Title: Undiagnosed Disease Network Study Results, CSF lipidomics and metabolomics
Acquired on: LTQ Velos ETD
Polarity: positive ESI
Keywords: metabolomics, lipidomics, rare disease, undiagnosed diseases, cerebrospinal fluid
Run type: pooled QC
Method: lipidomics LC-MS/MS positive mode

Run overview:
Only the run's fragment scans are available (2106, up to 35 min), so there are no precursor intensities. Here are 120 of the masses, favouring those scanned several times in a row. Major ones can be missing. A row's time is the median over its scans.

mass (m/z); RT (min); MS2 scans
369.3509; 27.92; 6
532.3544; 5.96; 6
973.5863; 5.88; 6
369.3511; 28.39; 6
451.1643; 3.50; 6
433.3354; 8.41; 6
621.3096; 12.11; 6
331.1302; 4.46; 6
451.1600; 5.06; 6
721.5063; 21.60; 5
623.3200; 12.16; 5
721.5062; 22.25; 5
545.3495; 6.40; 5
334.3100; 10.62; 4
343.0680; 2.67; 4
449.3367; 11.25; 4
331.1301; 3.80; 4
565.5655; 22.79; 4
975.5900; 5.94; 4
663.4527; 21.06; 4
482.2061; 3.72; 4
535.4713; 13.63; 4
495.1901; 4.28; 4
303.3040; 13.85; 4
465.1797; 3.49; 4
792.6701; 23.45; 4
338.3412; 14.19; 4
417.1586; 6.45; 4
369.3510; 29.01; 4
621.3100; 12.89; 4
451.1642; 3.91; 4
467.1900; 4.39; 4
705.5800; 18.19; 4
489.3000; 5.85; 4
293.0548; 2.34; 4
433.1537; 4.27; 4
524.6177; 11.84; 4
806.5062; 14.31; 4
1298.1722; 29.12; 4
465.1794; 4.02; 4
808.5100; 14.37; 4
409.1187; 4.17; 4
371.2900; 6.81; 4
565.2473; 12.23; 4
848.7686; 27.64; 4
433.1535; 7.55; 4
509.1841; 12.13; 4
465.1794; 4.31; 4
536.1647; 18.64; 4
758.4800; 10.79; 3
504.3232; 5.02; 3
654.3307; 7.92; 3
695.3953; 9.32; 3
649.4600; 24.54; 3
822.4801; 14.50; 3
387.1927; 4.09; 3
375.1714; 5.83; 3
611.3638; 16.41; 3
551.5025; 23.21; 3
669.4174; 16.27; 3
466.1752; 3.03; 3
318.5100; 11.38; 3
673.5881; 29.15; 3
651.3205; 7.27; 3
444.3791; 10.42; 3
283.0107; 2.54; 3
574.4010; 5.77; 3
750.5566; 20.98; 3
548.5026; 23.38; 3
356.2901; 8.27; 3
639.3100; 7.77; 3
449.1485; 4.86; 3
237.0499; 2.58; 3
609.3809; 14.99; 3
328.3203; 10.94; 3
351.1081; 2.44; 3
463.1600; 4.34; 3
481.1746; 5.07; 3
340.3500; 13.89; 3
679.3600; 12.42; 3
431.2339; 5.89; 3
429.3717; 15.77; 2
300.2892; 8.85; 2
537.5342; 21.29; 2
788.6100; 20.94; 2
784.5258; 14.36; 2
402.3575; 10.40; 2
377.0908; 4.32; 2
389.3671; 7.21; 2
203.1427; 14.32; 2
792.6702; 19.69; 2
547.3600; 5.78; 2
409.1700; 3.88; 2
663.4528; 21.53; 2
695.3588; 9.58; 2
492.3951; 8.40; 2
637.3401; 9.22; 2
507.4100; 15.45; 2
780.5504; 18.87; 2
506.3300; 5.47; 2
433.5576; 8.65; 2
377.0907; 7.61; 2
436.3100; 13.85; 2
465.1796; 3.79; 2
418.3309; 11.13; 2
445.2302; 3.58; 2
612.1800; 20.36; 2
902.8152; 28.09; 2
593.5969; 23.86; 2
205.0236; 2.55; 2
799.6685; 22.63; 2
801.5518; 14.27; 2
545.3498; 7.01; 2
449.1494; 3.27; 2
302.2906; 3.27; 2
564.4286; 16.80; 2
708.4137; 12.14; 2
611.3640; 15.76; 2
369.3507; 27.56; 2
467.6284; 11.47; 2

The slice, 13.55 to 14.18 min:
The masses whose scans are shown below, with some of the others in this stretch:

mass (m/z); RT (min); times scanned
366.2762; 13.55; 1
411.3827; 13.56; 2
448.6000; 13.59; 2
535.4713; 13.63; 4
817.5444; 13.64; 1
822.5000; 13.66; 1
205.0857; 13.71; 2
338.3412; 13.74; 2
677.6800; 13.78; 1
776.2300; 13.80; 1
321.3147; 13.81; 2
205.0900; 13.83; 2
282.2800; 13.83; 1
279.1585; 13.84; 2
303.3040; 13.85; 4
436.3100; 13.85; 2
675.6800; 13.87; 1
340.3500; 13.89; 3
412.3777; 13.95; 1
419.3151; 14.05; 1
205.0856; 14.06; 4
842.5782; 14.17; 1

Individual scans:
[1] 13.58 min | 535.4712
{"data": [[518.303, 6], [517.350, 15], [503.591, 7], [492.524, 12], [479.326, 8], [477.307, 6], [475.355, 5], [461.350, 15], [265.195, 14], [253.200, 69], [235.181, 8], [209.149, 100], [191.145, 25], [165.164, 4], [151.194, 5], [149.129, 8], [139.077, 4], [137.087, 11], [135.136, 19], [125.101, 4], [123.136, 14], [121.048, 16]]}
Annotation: Composition C34H63O4+; not identified further. This scan alone may not settle the call.

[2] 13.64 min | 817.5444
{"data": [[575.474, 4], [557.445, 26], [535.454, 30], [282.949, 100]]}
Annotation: Tentative composition C48H73N4O7+. This ion alone may not settle the call. Some main peaks are unassigned, so the spectrum may be mixed.

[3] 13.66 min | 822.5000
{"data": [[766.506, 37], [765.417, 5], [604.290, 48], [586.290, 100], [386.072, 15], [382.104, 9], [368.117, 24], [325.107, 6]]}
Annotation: C48H69N3NaO7+; most likely C48H69N3O7 as [M+Na]+. No structure assigned. This scan alone may not settle the call.
Structure candidates for C48H69N3O7 [M+Na]+, most likely first: CC(C)(C)c1cc(Cn2c(=O)n(Cc3cc(C(C)(C)C)c(O)c(C(C)(C)C)c3)c(=O)n(Cc3cc(C(C)(C)C)c(O)c(C(C)(C)CO)c3)c2=O)cc(C(C)(C)C)c1O (in silico) 0.05; CC(C)(C)c1cc(Cn2c(=O)n(Cc3cc(C(C)(C)C)c(O)c(C(C)(C)C)c3)c(=O)n(C(O)c3cc(C(C)(C)C)c(O)c(C(C)(C)C)c3)c2=O)cc(C(C)(C)C)c1O (in silico) 0.03; CC(C)(C)c1cc(Cn2c(=O)n(Cc3cc(C(C)(C)C)c(O)c(C(C)(C)C)c3)c(=O)n(Cc3cc(C(C)(C)C)c(O)c(C(C)(C)C)c3O)c2=O)cc(C(C)(C)C)c1O (in silico) 0.03; not listed 0.89

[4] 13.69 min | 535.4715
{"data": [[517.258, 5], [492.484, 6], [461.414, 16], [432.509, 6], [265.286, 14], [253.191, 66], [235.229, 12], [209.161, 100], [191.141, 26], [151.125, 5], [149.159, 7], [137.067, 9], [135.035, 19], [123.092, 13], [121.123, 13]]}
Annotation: Composition C34H63O4+; not identified further. This scan alone may not settle the call.

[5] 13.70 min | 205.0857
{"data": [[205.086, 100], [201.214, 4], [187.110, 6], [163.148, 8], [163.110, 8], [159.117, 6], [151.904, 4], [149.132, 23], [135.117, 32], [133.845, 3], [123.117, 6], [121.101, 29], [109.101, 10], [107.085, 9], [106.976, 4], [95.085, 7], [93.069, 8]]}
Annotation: Composition C12H13O3+; not identified further. This scan alone may not settle the call.

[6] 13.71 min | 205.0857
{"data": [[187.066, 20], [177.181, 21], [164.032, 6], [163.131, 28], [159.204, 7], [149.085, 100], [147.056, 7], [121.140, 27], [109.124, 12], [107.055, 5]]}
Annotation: Tentative composition C12H13O3+. This scan alone may not settle the call. Some main peaks are unassigned, so the spectrum may be mixed.

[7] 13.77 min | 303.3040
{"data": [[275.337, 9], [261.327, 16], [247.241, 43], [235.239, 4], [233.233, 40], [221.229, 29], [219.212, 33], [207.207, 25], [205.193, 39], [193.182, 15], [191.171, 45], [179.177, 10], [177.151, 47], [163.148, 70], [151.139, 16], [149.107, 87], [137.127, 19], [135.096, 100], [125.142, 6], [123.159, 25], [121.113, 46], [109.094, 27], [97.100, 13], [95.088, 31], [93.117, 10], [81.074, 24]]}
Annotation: Losses from the precursor: C4H8 to 247.241. Small ions: 163.148 C12H19+. No formula scored well. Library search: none.

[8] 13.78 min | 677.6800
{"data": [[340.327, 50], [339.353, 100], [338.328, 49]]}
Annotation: Tentative composition C44H87N2O2+. The selected precursor is its M+2 isotope peak.

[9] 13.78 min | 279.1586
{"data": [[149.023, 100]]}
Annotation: Tentatively Dibutyl phthalate, CCCCOC(=O)c1ccccc1C(=O)OCCCC or a related isomer (C16H22O4, [M+H]+). Likely class: Benzene and substituted derivatives.

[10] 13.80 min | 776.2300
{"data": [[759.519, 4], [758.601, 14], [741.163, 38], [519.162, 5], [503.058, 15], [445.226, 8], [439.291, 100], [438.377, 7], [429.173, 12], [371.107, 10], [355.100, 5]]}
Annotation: Reads as siloxane background ion. This scan alone may not settle the call.

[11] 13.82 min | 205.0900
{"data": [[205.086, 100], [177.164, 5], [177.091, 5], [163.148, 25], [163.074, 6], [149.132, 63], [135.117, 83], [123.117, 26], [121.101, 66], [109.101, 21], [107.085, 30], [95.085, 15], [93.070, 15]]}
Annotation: Small ions: 123.117 C9H15+, 109.101 C8H13+, 95.085 C7H11+. No formula scored well. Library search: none.

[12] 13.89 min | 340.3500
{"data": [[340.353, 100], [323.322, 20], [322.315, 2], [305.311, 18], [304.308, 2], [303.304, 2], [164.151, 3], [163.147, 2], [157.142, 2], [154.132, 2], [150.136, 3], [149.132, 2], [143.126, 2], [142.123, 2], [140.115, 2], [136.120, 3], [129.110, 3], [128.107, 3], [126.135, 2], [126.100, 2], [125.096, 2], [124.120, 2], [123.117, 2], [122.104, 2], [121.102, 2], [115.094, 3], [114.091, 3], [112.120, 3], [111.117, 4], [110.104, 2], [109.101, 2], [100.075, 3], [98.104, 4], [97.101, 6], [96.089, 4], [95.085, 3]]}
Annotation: Small ions: 114.091 C6H12NO+, 111.117 C8H15+, 100.075 C5H10NO+, 97.101 C7H13+, 95.085 C7H11+. No formula scored well. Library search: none.

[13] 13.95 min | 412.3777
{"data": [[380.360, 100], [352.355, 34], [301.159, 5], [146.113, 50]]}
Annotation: Composition C25H50NO3+; not identified further. This scan alone may not settle the call. Some main peaks are unassigned, so the spectrum may be mixed.

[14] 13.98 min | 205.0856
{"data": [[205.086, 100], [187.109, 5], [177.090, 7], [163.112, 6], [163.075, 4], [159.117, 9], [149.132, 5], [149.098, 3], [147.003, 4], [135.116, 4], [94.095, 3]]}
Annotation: Losses from the precursor: CO to 177.090, C2H2O to 163.075. Composition C12H13O3+; not identified further. This scan alone may not settle the call.

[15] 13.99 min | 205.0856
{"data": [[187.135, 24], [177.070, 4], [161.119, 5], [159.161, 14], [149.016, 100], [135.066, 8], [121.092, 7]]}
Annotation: Tentative composition C12H13O3+. This scan alone may not settle the call. Some main peaks are unassigned, so the spectrum may be mixed.

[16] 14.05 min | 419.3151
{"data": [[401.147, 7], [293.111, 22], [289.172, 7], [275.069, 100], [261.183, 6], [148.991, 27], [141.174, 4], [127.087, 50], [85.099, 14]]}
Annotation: Tentative composition C26H43O4+. This scan alone may not settle the call. Some main peaks are unassigned, so the spectrum may be mixed.

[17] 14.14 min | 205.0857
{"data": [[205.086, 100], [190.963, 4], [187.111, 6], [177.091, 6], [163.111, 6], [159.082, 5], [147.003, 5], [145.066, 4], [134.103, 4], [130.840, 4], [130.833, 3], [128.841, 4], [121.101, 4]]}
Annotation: Losses from the precursor: CO to 177.091. Composition C12H13O3+; not identified further. This scan alone may not settle the call.

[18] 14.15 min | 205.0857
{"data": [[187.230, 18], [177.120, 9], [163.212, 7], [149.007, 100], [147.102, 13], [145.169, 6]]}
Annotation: Composition C12H13O3+; not identified further. This scan alone may not settle the call. Some main peaks are unassigned, so the spectrum may be mixed.

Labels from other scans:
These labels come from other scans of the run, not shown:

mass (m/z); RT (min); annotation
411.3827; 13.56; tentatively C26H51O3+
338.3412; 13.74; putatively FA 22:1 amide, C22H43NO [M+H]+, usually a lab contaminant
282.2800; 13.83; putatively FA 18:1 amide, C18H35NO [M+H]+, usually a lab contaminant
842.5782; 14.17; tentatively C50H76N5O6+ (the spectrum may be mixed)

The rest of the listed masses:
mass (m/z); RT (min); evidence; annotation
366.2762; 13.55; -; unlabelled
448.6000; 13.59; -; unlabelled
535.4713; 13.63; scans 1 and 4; probably C34H63O4+
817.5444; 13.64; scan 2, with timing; probably [M+NH4]+ of the molecule that gives 822.5000 (C48H69N3O7)
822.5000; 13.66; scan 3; probably C48H69N3O7 [M+Na]+
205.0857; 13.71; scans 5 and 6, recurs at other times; probably C12H13O3+ (perhaps background, or a peak's tail)
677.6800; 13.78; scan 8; perhaps an isotope peak of C44H87N2O2+
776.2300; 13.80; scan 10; probably a siloxane background ion
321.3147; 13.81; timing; probably [M+H-NH3]+ of the molecule that gives 338.3412 (putatively FA 22:1 amide), usually a lab contaminant
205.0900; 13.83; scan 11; unlabelled
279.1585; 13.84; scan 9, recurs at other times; tentatively Dibutyl phthalate or an isomer, C16H22O4 [M+H]+, usually a lab contaminant (perhaps background, or a peak's tail)
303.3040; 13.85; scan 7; unlabelled
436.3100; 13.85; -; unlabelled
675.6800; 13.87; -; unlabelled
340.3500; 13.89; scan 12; unlabelled
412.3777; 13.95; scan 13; probably C25H50NO3+ (the spectrum may be mixed)
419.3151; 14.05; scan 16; tentatively C26H43O4+ (the spectrum may be mixed)
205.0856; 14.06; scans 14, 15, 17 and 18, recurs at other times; probably C12H13O3+ (perhaps background, or a peak's tail)

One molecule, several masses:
- At 13.66 min, 2 masses probably come from one molecule, C48H69N3O7: 822.5000 [M+Na]+ and 817.5444 [M+NH4]+.
- At 13.74 min, 2 masses probably come from one molecule, putatively FA 22:1 amide (C22H43NO), usually a lab contaminant: 338.3412 [M+H]+ and 321.3147 [M+H-NH3]+.